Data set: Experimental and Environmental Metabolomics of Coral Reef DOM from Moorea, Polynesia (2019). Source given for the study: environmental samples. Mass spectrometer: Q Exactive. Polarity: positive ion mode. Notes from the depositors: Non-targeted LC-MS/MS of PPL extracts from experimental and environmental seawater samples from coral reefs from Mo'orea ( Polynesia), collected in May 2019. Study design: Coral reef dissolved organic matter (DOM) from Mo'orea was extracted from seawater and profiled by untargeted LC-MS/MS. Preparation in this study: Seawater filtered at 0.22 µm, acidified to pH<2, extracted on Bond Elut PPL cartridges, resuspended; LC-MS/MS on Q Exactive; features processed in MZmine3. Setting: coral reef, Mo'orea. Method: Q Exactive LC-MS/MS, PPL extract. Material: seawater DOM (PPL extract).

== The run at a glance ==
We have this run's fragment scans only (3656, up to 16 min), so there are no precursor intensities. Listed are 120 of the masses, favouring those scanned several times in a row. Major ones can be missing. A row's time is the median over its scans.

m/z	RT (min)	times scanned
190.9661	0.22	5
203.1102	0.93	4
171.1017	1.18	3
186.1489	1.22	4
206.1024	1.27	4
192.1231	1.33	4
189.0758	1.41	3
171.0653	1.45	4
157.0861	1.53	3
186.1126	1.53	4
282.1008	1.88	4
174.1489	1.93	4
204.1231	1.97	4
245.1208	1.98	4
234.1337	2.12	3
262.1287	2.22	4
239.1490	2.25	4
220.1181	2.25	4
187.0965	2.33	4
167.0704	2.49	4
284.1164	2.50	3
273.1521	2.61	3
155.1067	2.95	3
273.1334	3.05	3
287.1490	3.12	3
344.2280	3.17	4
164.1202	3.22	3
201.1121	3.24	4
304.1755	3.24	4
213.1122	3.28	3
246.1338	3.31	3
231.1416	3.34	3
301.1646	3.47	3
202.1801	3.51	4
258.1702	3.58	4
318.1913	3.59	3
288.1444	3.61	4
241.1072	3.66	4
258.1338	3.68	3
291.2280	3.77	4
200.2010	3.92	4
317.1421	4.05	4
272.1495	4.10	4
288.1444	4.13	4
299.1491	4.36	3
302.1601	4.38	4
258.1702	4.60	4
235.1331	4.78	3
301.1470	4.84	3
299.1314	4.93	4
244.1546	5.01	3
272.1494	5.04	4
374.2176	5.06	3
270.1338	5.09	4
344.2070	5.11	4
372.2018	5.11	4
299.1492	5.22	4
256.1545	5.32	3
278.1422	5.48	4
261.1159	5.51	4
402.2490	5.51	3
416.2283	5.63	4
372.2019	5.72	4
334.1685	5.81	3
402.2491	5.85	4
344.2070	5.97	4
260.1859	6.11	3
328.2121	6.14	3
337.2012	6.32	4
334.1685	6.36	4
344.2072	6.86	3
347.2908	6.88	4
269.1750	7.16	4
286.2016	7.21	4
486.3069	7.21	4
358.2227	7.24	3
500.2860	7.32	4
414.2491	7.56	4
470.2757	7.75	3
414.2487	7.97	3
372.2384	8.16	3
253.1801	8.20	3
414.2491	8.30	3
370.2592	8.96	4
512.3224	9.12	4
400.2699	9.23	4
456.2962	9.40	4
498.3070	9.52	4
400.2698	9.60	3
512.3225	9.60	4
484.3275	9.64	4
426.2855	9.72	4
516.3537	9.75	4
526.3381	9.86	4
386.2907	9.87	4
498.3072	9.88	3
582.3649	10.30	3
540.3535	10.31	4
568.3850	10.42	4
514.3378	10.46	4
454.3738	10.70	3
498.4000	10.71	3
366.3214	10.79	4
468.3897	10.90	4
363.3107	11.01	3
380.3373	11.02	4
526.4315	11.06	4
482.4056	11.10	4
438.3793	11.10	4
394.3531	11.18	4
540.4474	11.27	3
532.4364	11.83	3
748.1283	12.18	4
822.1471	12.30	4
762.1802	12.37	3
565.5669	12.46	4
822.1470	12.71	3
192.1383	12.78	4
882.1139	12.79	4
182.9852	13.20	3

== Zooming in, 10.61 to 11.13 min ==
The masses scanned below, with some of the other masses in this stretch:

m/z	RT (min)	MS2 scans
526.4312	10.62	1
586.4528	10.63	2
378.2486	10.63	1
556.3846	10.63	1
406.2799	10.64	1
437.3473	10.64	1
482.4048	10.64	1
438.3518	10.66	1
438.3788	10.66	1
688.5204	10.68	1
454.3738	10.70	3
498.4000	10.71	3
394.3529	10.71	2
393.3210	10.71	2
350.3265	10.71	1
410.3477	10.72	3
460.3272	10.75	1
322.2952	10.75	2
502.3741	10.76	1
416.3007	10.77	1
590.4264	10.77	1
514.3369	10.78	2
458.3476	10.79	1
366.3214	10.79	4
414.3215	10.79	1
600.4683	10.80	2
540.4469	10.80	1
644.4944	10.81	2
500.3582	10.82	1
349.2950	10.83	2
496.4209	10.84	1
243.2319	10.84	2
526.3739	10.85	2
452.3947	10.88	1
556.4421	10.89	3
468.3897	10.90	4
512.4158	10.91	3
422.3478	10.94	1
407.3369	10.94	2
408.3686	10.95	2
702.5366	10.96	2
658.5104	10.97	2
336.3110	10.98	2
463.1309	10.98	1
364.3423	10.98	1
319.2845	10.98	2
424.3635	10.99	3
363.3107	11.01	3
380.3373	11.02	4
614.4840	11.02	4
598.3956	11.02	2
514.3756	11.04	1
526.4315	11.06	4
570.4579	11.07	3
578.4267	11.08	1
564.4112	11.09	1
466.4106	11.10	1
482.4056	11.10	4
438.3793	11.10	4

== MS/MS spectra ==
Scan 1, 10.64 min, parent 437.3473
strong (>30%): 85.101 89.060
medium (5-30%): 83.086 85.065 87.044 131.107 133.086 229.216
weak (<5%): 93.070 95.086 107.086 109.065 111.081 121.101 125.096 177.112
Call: Tentatively CCCCCCCCCCCOCCOCCOCCOCCOCCOCCO or a related isomer (C23H48O7, [M+H]+). Likely class: Organooxygen compounds.
Assigned peaks:
m/z 83.086 C6H11+
m/z 85.065 C5H9O+
m/z 85.101 C6H13+
m/z 87.044 C4H7O2+
m/z 89.060 C4H9O2+
m/z 109.065 C7H9O+
m/z 131.107 C7H15O2+
m/z 177.112 C8H17O4+
m/z 229.216 C14H29O2+

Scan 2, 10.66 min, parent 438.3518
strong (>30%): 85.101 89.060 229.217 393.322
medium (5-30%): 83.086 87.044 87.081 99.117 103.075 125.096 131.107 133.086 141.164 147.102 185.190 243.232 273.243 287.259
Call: Ion C23H49O7+, likely [M+H]+ of C23H48O7; structure open. The selected precursor is its M+1 isotope peak.

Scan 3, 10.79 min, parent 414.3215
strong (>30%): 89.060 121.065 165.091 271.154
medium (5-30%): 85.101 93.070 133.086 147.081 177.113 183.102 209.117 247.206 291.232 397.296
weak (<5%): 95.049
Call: Ion C23H44NO5+, likely [M+NH4]+ of C23H40O5; structure open.
Assigned peaks:
m/z 85.101 C6H13+
m/z 93.070 C7H9+
m/z 147.081 C10H11O+
m/z 183.102 C10H15O3+
m/z 209.117 C12H17O3+
m/z 271.154 C14H23O5+
m/z 397.296 C23H41O5+ (loss of NH3)

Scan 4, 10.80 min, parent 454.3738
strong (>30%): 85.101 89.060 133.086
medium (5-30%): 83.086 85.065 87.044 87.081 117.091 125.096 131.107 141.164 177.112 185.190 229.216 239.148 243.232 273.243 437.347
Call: Appears at about the same time as scan 1, and together they fit one molecule, C23H48O7, as [M+H]+ there and [M+NH4]+ here. Tentatively CCCCCCCCCCCOCCOCCOCCOCCOCCOCCO or a related isomer (C23H48O7, [M+NH4]+). Likely class: Organooxygen compounds.
Assigned peaks:
m/z 83.086 C6H11+
m/z 85.065 C5H9O+
m/z 85.101 C6H13+
m/z 87.044 C4H7O2+
m/z 87.081 C5H11O+
m/z 89.060 C4H9O2+
m/z 117.091 C6H13O2+
m/z 131.107 C7H15O2+
m/z 141.164 C10H21+
m/z 177.112 C8H17O4+
m/z 185.190 C12H25O+
m/z 229.216 C14H29O2+
m/z 239.148 C10H23O6+
m/z 243.232 C15H31O2+
m/z 437.347 C23H49O7+ (loss of NH3)

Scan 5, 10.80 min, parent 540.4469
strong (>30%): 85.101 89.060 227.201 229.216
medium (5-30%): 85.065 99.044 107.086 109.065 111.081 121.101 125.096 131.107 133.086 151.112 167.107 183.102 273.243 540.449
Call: Ion C28H62NO8+, likely [M+NH4]+ of C28H58O8; structure open. This scan alone may not settle the call.
Assigned peaks:
m/z 85.065 C5H9O+
m/z 85.101 C6H13+
m/z 99.044 C5H7O2+
m/z 107.086 C8H11+
m/z 109.065 C7H9O+
m/z 111.081 C7H11O+
m/z 131.107 C7H15O2+
m/z 183.102 C10H15O3+
m/z 227.201 C14H27O2+
m/z 229.216 C14H29O2+
m/z 273.243 C16H33O3+
m/z 540.449 C28H62NO8+ precursor

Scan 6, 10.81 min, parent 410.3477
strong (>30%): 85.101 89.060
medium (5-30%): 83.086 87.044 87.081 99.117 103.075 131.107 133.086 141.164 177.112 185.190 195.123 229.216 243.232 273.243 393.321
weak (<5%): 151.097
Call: Tentatively 2-[2-[2-[2-(2-undecoxyethoxy)ethoxy]ethoxy]ethoxy]ethanol, CCCCCCCCCCCOCCOCCOCCOCCOCCO or a related isomer (C21H44O6, [M+NH4]+).
Assigned peaks:
m/z 83.086 C6H11+
m/z 85.101 C6H13+
m/z 87.044 C4H7O2+
m/z 87.081 C5H11O+
m/z 99.117 C7H15+
m/z 103.075 C5H11O2+
m/z 131.107 C7H15O2+
m/z 141.164 C10H21+
m/z 185.190 C12H25O+
m/z 195.123 C8H19O5+
m/z 393.321 C21H45O6+ (loss of NH3)

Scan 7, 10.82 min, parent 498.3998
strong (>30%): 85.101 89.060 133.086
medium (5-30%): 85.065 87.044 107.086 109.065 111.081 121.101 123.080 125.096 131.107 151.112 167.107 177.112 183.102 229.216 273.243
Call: Tentatively CCCCCCCCCCCOCCOCCOCCOCCOCCOCCOCCO or a related isomer (C25H52O8, [M+NH4]+).
Assigned peaks:
m/z 85.065 C5H9O+
m/z 85.101 C6H13+
m/z 87.044 C4H7O2+
m/z 89.060 C4H9O2+
m/z 107.086 C8H11+
m/z 109.065 C7H9O+
m/z 111.081 C7H11O+
m/z 131.107 C7H15O2+
m/z 177.112 C8H17O4+
m/z 183.102 C10H15O3+
m/z 229.216 C14H29O2+
m/z 273.243 C16H33O3+

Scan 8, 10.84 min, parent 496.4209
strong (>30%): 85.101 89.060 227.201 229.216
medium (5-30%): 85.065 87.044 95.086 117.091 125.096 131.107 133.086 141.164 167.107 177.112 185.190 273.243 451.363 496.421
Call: Tentatively CCCCCCCCCCOCCOCCOCCOCCOCCOCCOCCCC or a related isomer (C26H54O7, [M+NH4]+). Likely class: Organooxygen compounds.
Ranked candidates for C26H54O7 [M+NH4]+:
0.27 CCCCCCCCCCOCCOCCOCCOCCOCCOCCOCCCC
0.73 not listed
Assigned peaks:
m/z 85.065 C5H9O+
m/z 85.101 C6H13+
m/z 87.044 C4H7O2+
m/z 95.086 C7H11+
m/z 117.091 C6H13O2+
m/z 131.107 C7H15O2+
m/z 141.164 C10H21+
m/z 185.190 C12H25O+
m/z 227.201 C14H27O2+
m/z 229.216 C14H29O2+
m/z 451.363 C24H51O7+ (loss of C2H7N)
m/z 496.421 C26H58NO7+ precursor

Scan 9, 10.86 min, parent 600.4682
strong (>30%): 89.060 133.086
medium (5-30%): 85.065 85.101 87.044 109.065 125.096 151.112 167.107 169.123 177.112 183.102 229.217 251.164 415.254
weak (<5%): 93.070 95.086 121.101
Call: [M+NH4]+ of C30H62O10; probably Polidocanol, CCCCCCCCCCCCOCCOCCOCCOCCOCCOCCOCCOCCOCCO or a near isomer.
Ranked candidates for C30H62O10 [M+NH4]+:
0.27 Polidocanol, CCCCCCCCCCCCOCCOCCOCCOCCOCCOCCOCCOCCOCCO
0.73 not listed
Assigned peaks:
m/z 85.065 C5H9O+
m/z 85.101 C6H13+
m/z 87.044 C4H7O2+
m/z 89.060 C4H9O2+
m/z 93.070 C7H9+
m/z 95.086 C7H11+
m/z 109.065 C7H9O+
m/z 169.123 C10H17O2+
m/z 177.112 C8H17O4+
m/z 183.102 C10H15O3+
m/z 229.217 C14H29O2+
m/z 251.164 C15H23O3+
m/z 415.254 C18H39O10+

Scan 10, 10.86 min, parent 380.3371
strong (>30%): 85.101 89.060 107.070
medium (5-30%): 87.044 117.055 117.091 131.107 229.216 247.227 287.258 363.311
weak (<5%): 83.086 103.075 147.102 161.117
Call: [M+NH4]+ of C20H42O5; probably 3,6,9,12-Tetraoxatetracosan-1-ol, CCCCCCCCCCCCOCCOCCOCCOCCO or a near isomer. Likely class: Organooxygen compounds.
Ranked candidates for C20H42O5 [M+NH4]+:
0.31 3,6,9,12-Tetraoxatetracosan-1-ol, CCCCCCCCCCCCOCCOCCOCCOCCO
0.07 CCCCCCCCCCOCCOCCOCC(C)OCC(C)O (in silico)
0.62 not listed
Assigned peaks:
m/z 83.086 C6H11+
m/z 85.101 C6H13+
m/z 87.044 C4H7O2+
m/z 103.075 C5H11O2+
m/z 107.070 C4H11O3+
m/z 117.055 C5H9O3+
m/z 117.091 C6H13O2+
m/z 131.107 C7H15O2+
m/z 147.102 C7H15O3+
m/z 247.227 C14H31O3+
m/z 287.258 C17H35O3+
m/z 363.311 C20H43O5+ (loss of NH3)

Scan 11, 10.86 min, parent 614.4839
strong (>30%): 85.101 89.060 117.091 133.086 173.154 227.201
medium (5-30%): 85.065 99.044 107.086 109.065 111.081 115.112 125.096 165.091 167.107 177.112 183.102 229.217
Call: Ion C31H68NO10+, likely [M+NH4]+ of C31H64O10; structure open.
Ranked candidates for C31H64O10 [M+NH4]+:
0.15 CCCCCCCCCCCCCOCCOCCOCCOCCOCCOCCOCCOCCOCCO
0.04 CCCCCCCOCCOCCOCCOCCOCCOCCOCCOCCOCCOCCCCCC
0.81 not listed
Assigned peaks:
m/z 85.065 C5H9O+
m/z 85.101 C6H13+
m/z 89.060 C4H9O2+
m/z 99.044 C5H7O2+
m/z 107.086 C8H11+
m/z 109.065 C7H9O+
m/z 111.081 C7H11O+
m/z 115.112 C7H15O+
m/z 117.091 C6H13O2+
m/z 173.154 C10H21O2+
m/z 177.112 C8H17O4+
m/z 183.102 C10H15O3+
m/z 227.201 C14H27O2+
m/z 229.217 C14H29O2+

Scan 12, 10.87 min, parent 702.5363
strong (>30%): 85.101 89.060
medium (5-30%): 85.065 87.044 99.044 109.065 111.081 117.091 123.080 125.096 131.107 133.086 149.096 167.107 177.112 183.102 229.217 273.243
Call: Ion C35H76NO12+, likely [M+NH4]+ of C35H72O12; structure open.
Assigned peaks:
m/z 85.065 C5H9O+
m/z 85.101 C6H13+
m/z 87.044 C4H7O2+
m/z 89.060 C4H9O2+
m/z 99.044 C5H7O2+
m/z 109.065 C7H9O+
m/z 111.081 C7H11O+
m/z 117.091 C6H13O2+
m/z 131.107 C7H15O2+
m/z 177.112 C8H17O4+
m/z 183.102 C10H15O3+
m/z 229.217 C14H29O2+
m/z 273.243 C16H33O3+

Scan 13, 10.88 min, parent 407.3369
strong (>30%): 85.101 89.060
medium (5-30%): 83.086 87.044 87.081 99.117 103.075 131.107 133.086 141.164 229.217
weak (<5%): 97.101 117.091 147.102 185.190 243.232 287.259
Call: Tentatively Laureth-5, CCCCCCCCCCCCOCCOCCOCCOCCOCCO or a related isomer (C22H46O6, [M+H]+). Likely class: Organooxygen compounds.
Assigned peaks:
m/z 83.086 C6H11+
m/z 85.101 C6H13+
m/z 87.044 C4H7O2+
m/z 87.081 C5H11O+
m/z 99.117 C7H15+
m/z 103.075 C5H11O2+
m/z 131.107 C7H15O2+
m/z 141.164 C10H21+
m/z 185.190 C12H25O+
m/z 229.217 C14H29O2+

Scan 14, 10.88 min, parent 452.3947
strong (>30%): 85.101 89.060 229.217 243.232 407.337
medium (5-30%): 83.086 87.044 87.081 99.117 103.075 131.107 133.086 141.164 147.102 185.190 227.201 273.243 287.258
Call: Ion C24H54NO6+, likely [M+NH4]+ of C24H50O6; structure open.
Assigned peaks:
m/z 83.086 C6H11+
m/z 85.101 C6H13+
m/z 87.044 C4H7O2+
m/z 87.081 C5H11O+
m/z 99.117 C7H15+
m/z 103.075 C5H11O2+
m/z 131.107 C7H15O2+
m/z 141.164 C10H21+
m/z 147.102 C7H15O3+
m/z 185.190 C12H25O+
m/z 227.201 C14H27O2+
m/z 229.217 C14H29O2+
m/z 243.232 C15H31O2+
m/z 407.337 C22H47O6+ (loss of C2H7N)

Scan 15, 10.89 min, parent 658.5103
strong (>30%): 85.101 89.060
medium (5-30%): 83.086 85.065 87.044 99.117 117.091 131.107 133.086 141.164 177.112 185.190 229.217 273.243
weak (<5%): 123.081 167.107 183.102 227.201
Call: Tentative composition C33H72NO11+.
Ranked candidates for C33H68O11 [M+NH4]+:
0.25 C13-Alcohol-10-ethoxylate, CCCCCCCCCCCCCOCCOCCOCCOCCOCCOCCOCCOCCOCCOCCO
0.03 CC(C)CCCCCCCCCCOCCOCCOCCOCCOCCOCCOCCOCCOCCOCCO
0.72 not listed
Assigned peaks:
m/z 83.086 C6H11+
m/z 85.065 C5H9O+
m/z 85.101 C6H13+
m/z 87.044 C4H7O2+
m/z 89.060 C4H9O2+
m/z 99.117 C7H15+
m/z 117.091 C6H13O2+
m/z 131.107 C7H15O2+
m/z 141.164 C10H21+
m/z 177.112 C8H17O4+
m/z 185.190 C12H25O+
m/z 229.217 C14H29O2+
m/z 273.243 C16H33O3+

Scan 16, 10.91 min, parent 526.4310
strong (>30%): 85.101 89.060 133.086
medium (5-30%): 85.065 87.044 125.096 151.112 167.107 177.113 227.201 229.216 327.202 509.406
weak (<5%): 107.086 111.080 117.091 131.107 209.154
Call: Ion C27H60NO8+, likely [M+NH4]+ of C27H56O8; structure open.
Ranked candidates for C27H56O8 [M+NH4]+:
0.19 CCCCCCCCCCCCCOCCOCCOCCOCCOCCOCCOCCO
0.10 CCCCCCCCCCCC(C)OCCOCCOCCOCCOCCOCCOCCO (in silico)
0.71 not listed
Assigned peaks:
m/z 85.065 C5H9O+
m/z 85.101 C6H13+
m/z 87.044 C4H7O2+
m/z 107.086 C8H11+
m/z 111.080 C7H11O+
m/z 117.091 C6H13O2+
m/z 131.107 C7H15O2+
m/z 209.154 C13H21O2+
m/z 227.201 C14H27O2+
m/z 229.216 C14H29O2+
m/z 327.202 C14H31O8+
m/z 509.406 C27H57O8+ (loss of NH3)

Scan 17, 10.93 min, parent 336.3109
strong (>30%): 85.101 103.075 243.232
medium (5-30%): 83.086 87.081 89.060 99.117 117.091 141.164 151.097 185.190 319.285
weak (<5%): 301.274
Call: Tentatively Triethylene Glycol Monododecyl Ether, CCCCCCCCCCCCOCCOCCOCCO or a related isomer (C18H38O4, [M+NH4]+). Likely class: Organooxygen compounds.
Assigned peaks:
m/z 83.086 C6H11+
m/z 85.101 C6H13+
m/z 87.081 C5H11O+
m/z 99.117 C7H15+
m/z 103.075 C5H11O2+
m/z 117.091 C6H13O2+
m/z 141.164 C10H21+
m/z 243.232 C15H31O2+
m/z 319.285 C18H39O4+ (loss of NH3)

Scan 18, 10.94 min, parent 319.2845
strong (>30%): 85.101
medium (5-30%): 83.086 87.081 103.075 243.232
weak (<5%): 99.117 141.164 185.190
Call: Elutes with scan 17, and together they fit one molecule, C18H38O4, as [M+NH4]+ there and [M+H]+ here. Tentatively Triethylene Glycol Monododecyl Ether, CCCCCCCCCCCCOCCOCCOCCO or a related isomer (C18H38O4, [M+H]+). Likely class: Organooxygen compounds.
Assigned peaks:
m/z 83.086 C6H11+
m/z 85.101 C6H13+
m/z 87.081 C5H11O+
m/z 99.117 C7H15+
m/z 103.075 C5H11O2+
m/z 141.164 C10H21+
m/z 243.232 C15H31O2+ (loss of C3H8O2)

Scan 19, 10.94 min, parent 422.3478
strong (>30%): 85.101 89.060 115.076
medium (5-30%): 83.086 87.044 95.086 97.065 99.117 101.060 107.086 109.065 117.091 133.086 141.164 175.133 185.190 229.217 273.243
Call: Ion C22H48NO6+, likely [M+NH4]+ of C22H44O6; structure open. Likely class: Carboxylic acids and derivatives. This scan alone may not settle the call.
Ranked candidates for C22H44O6 [M+NH4]+:
0.11 CCCCCCCCCCCCCOCCOCCOCCOCCOC=O (in silico)
0.89 not listed
Assigned peaks:
m/z 83.086 C6H11+
m/z 85.101 C6H13+
m/z 87.044 C4H7O2+
m/z 95.086 C7H11+
m/z 97.065 C6H9O+
m/z 99.117 C7H15+
m/z 101.060 C5H9O2+
m/z 107.086 C8H11+
m/z 109.065 C7H9O+
m/z 115.076 C6H11O2+
m/z 117.091 C6H13O2+
m/z 141.164 C10H21+
m/z 175.133 C9H19O3+
m/z 185.190 C12H25O+
m/z 229.217 C14H29O2+
m/z 273.243 C16H33O3+

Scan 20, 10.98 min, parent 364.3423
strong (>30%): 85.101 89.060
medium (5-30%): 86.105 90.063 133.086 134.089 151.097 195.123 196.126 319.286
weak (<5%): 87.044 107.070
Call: Ion C20H46NO4+, likely [M+NH4]+ of C20H42O4; structure open. This scan alone may not settle the call.
Ranked candidates for C20H42O4 [M+NH4]+:
0.42 2-[2-(2-tetradecoxyethoxy)ethoxy]ethanol, CCCCCCCCCCCCCCOCCOCCOCCO
0.58 not listed
Assigned peaks:
m/z 85.101 C6H13+
m/z 107.070 C4H11O3+
m/z 319.286 C18H39O4+ (loss of C2H7N)

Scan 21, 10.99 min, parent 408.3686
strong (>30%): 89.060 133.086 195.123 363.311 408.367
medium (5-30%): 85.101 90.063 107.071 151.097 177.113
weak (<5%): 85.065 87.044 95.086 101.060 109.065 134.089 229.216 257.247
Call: Tentatively 2-[2-[2-(2-tetradecoxyethoxy)ethoxy]ethoxy]ethanol, CCCCCCCCCCCCCCOCCOCCOCCOCCO or a related isomer (C22H46O5, [M+NH4]+). Likely class: Organooxygen compounds.
Assigned peaks:
m/z 85.101 C6H13+
m/z 107.071 C4H11O3+
m/z 195.123 C8H19O5+
m/z 363.311 C20H43O5+ (loss of C2H7N)
m/z 408.367 C22H50NO5+ precursor

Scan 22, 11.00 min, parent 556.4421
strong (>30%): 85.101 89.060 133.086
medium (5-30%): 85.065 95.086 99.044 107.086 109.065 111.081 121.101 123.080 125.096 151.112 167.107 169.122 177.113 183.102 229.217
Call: Ion C28H62NO9+, likely [M+NH4]+ of C28H58O9; structure open.
Ranked candidates for C28H58O9 [M+NH4]+:
0.50 Octaethylene glycol monododecyl ether, CCCCCCCCCCCCOCCOCCOCCOCCOCCOCCOCCOCCO
0.50 not listed
Assigned peaks:
m/z 85.065 C5H9O+
m/z 85.101 C6H13+
m/z 89.060 C4H9O2+
m/z 95.086 C7H11+
m/z 99.044 C5H7O2+
m/z 107.086 C8H11+
m/z 109.065 C7H9O+
m/z 111.081 C7H11O+
m/z 169.122 C10H17O2+
m/z 177.113 C8H17O4+
m/z 183.102 C10H15O3+
m/z 229.217 C14H29O2+

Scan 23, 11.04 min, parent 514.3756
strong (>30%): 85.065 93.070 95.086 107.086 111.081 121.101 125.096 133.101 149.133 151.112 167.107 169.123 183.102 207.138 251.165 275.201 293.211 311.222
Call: Ion C28H52NO7+, likely [M+NH4]+ of C28H48O7; structure open.
Assigned peaks:
m/z 85.065 C5H9O+
m/z 93.070 C7H9+
m/z 95.086 C7H11+
m/z 107.086 C8H11+
m/z 111.081 C7H11O+
m/z 149.133 C11H17+
m/z 169.123 C10H17O2+
m/z 183.102 C10H15O3+
m/z 207.138 C13H19O2+
m/z 251.165 C15H23O3+
m/z 275.201 C18H27O2+
m/z 293.211 C18H29O3+
m/z 311.222 C18H31O4+

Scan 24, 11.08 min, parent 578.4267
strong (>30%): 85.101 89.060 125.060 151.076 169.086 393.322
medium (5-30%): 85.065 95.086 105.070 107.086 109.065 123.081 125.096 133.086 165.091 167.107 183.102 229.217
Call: Tentative composition C28H61NNaO9+. Another ion of the same compound would help confirm this.
Assigned peaks:
m/z 85.065 C5H9O+
m/z 85.101 C6H13+
m/z 89.060 C4H9O2+
m/z 95.086 C7H11+
m/z 105.070 C8H9+
m/z 107.086 C8H11+
m/z 109.065 C7H9O+
m/z 151.076 C9H11O2+
m/z 169.086 C9H13O3+
m/z 183.102 C10H15O3+
m/z 229.217 C14H29O2+
m/z 393.322 C21H45O6+

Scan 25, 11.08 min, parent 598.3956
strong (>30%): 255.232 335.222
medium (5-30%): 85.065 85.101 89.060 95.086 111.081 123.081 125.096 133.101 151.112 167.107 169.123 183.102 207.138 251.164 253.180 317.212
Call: Ion C32H56NO9+, likely [M+NH4]+ of C32H52O9; structure open.
Assigned peaks:
m/z 85.065 C5H9O+
m/z 85.101 C6H13+
m/z 95.086 C7H11+
m/z 111.081 C7H11O+
m/z 169.123 C10H17O2+
m/z 183.102 C10H15O3+
m/z 207.138 C13H19O2+
m/z 251.164 C15H23O3+
m/z 253.180 C15H25O3+
m/z 255.232 C16H31O2+
m/z 317.212 C20H29O3+
m/z 335.222 C20H31O4+

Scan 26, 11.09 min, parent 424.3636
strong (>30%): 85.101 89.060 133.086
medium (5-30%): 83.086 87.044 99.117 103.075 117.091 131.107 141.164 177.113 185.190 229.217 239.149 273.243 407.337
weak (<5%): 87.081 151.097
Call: This mass peaks at the same time as that of scan 13, and the two masses fit one molecule, C22H46O6, as [M+H]+ there and [M+NH4]+ here. [M+NH4]+ of C22H46O6; probably Laureth-5, CCCCCCCCCCCCOCCOCCOCCOCCOCCO or a near isomer. Likely class: Organooxygen compounds.
Assigned peaks:
m/z 83.086 C6H11+
m/z 85.101 C6H13+
m/z 87.044 C4H7O2+
m/z 87.081 C5H11O+
m/z 99.117 C7H15+
m/z 103.075 C5H11O2+
m/z 117.091 C6H13O2+
m/z 131.107 C7H15O2+
m/z 141.164 C10H21+
m/z 185.190 C12H25O+
m/z 229.217 C14H29O2+
m/z 239.149 C10H23O6+
m/z 407.337 C22H47O6+ (loss of NH3)

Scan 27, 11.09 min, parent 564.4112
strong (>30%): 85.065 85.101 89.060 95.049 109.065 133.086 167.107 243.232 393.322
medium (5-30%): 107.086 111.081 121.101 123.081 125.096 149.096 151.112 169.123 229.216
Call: Tentative composition C29H58NO9+.
Assigned peaks:
m/z 85.065 C5H9O+
m/z 85.101 C6H13+
m/z 89.060 C4H9O2+
m/z 95.049 C6H7O+
m/z 107.086 C8H11+
m/z 109.065 C7H9O+
m/z 111.081 C7H11O+
m/z 169.123 C10H17O2+
m/z 229.216 C14H29O2+
m/z 243.232 C15H31O2+
m/z 393.322 C21H45O6+

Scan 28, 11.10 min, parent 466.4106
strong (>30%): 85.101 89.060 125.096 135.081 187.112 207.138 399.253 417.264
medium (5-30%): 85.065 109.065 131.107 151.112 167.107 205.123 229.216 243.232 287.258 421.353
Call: Tentatively CCCCCCCCCCCCCCCOCCOCCOCCOCCOCCO or a related isomer (C25H52O6, [M+NH4]+). Likely class: Organooxygen compounds. This scan alone may not settle the call.
Ranked candidates for C25H52O6 [M+NH4]+:
0.20 CCCCCCCCCCCCCCCOCCOCCOCCOCCOCCO
0.80 not listed
Assigned peaks:
m/z 85.065 C5H9O+
m/z 85.101 C6H13+
m/z 109.065 C7H9O+
m/z 131.107 C7H15O2+
m/z 207.138 C13H19O2+
m/z 229.216 C14H29O2+
m/z 243.232 C15H31O2+
m/z 421.353 C23H49O6+ (loss of C2H7N)

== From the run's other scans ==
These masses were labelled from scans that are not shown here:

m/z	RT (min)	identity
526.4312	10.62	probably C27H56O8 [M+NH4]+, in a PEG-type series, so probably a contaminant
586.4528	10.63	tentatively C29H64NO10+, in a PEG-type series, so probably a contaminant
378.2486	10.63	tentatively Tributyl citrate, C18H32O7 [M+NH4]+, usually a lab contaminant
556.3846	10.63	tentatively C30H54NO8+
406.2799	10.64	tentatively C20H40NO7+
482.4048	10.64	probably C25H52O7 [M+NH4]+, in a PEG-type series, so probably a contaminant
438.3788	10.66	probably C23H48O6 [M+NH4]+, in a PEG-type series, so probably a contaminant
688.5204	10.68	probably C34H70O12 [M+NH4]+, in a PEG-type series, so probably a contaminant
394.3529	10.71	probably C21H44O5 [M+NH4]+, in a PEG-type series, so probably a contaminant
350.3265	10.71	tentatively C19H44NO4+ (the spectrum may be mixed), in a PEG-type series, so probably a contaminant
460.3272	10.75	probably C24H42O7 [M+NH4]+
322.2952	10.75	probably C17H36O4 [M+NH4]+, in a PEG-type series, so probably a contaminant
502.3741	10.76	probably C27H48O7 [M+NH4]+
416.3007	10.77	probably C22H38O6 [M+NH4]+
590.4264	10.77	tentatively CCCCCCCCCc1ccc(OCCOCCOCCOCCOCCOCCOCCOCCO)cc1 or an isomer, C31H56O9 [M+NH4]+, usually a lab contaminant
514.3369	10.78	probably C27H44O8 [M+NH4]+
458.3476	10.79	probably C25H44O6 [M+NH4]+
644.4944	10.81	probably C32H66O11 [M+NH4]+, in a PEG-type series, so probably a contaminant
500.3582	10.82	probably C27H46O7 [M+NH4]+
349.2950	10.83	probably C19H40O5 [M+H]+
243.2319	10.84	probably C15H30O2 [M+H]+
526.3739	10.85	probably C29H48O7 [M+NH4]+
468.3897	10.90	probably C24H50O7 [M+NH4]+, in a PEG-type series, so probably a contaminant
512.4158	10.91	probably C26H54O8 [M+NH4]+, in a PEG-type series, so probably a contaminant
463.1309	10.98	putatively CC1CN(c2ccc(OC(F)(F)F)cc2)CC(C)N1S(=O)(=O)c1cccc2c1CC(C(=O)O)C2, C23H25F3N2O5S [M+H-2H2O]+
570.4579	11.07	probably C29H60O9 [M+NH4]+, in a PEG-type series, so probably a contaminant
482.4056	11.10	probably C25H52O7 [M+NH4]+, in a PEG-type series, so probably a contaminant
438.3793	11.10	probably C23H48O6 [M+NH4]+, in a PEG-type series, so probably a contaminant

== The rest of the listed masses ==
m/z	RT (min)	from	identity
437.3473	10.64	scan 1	tentatively CCCCCCCCCCCOCCOCCOCCOCCOCCOCCO or an isomer, C23H48O7 [M+H]+, usually a lab contaminant
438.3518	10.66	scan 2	perhaps an isotope peak of C23H49O7+
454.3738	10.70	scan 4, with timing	probably [M+NH4]+ of the molecule that gives 437.3473 (tentatively CCCCCCCCCCCOCCOCCOCCOCCOCCOCCO or an isomer), usually a lab contaminant
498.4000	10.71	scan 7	tentatively CCCCCCCCCCCOCCOCCOCCOCCOCCOCCOCCO or an isomer, C25H52O8 [M+NH4]+, usually a lab contaminant
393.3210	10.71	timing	probably [M+H]+ of the molecule that gives 410.3477 (C21H44O6), usually a lab contaminant
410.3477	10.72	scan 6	tentatively 2-[2-[2-[2-(2-undecoxyethoxy)ethoxy]ethoxy]ethoxy]ethanol or an isomer, C21H44O6 [M+NH4]+, usually a lab contaminant
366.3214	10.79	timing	probably [M+NH4]+ of the molecule that gives 349.2950 (C19H40O5)
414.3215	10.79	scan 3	probably C23H40O5 [M+NH4]+
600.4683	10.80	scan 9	likely Polidocanol or an isomer, C30H62O10 [M+NH4]+, usually a lab contaminant
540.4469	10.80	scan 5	probably C28H58O8 [M+NH4]+, in a PEG-type series, so probably a contaminant
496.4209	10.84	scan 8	tentatively CCCCCCCCCCOCCOCCOCCOCCOCCOCCOCCCC or an isomer, C26H54O7 [M+NH4]+, usually a lab contaminant
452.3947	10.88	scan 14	probably C24H50O6 [M+NH4]+, in a PEG-type series, so probably a contaminant
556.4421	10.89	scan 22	probably C28H58O9 [M+NH4]+, in a PEG-type series, so probably a contaminant
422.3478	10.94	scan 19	probably C22H44O6 [M+NH4]+
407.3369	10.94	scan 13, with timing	probably [M+H]+ of the molecule that gives 424.3635 (likely Laureth-5 or an isomer), usually a lab contaminant
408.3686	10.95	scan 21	tentatively 2-[2-[2-(2-tetradecoxyethoxy)ethoxy]ethoxy]ethanol or an isomer, C22H46O5 [M+NH4]+, usually a lab contaminant
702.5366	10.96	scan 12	probably C35H72O12 [M+NH4]+
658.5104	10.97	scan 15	tentatively C33H72NO11+
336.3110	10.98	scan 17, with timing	probably [M+NH4]+ of the molecule that gives 319.2845 (tentatively Triethylene Glycol Monododecyl Ether or an isomer), usually a lab contaminant
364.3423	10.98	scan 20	probably C20H42O4 [M+NH4]+, in a PEG-type series, so probably a contaminant
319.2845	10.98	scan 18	tentatively Triethylene Glycol Monododecyl Ether or an isomer, C18H38O4 [M+H]+, usually a lab contaminant
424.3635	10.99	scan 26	likely Laureth-5 or an isomer, C22H46O6 [M+NH4]+, usually a lab contaminant
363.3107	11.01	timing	probably [M+H]+ of the molecule that gives 380.3373 (likely 3,6,9,12-Tetraoxatetracosan-1-ol or an isomer), usually a lab contaminant
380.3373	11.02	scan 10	likely 3,6,9,12-Tetraoxatetracosan-1-ol or an isomer, C20H42O5 [M+NH4]+, usually a lab contaminant
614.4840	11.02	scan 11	probably C31H64O10 [M+NH4]+
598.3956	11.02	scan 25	probably C32H52O9 [M+NH4]+
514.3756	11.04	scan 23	probably C28H48O7 [M+NH4]+
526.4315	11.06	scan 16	probably C27H56O8 [M+NH4]+, in a PEG-type series, so probably a contaminant
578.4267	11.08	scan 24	tentatively C28H61NNaO9+
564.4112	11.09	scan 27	tentatively C29H58NO9+
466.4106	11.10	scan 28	tentatively CCCCCCCCCCCCCCCOCCOCCOCCOCCOCCO or an isomer, C25H52O6 [M+NH4]+, usually a lab contaminant

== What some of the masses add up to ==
- At 10.64 min, 2 masses probably come from one molecule, tentatively CCCCCCCCCCCOCCOCCOCCOCCOCCOCCO or an isomer (C23H48O7), usually a lab contaminant: 437.3473 [M+H]+ and 454.3738 [M+NH4]+.
- At 10.72 min, 2 masses probably come from one molecule, tentatively 2-[2-[2-[2-(2-undecoxyethoxy)ethoxy]ethoxy]ethoxy]ethanol or an isomer (C21H44O6), usually a lab contaminant: 410.3477 [M+NH4]+ and 393.3210 [M+H]+.
- At 10.83 min, 2 masses probably come from one molecule, C19H40O5: 349.2950 [M+H]+ and 366.3214 [M+NH4]+.
- At 10.98 min, 2 masses probably come from one molecule, tentatively Triethylene Glycol Monododecyl Ether or an isomer (C18H38O4), usually a lab contaminant: 319.2845 [M+H]+ and 336.3110 [M+NH4]+.
- At 10.99 min, 2 masses probably come from one molecule, likely Laureth-5 or an isomer (C22H46O6), usually a lab contaminant: 424.3635 [M+NH4]+ and 407.3369 [M+H]+.
- At 11.02 min, 2 masses probably come from one molecule, likely 3,6,9,12-Tetraoxatetracosan-1-ol or an isomer (C20H42O5), usually a lab contaminant: 380.3373 [M+NH4]+ and 363.3107 [M+H]+.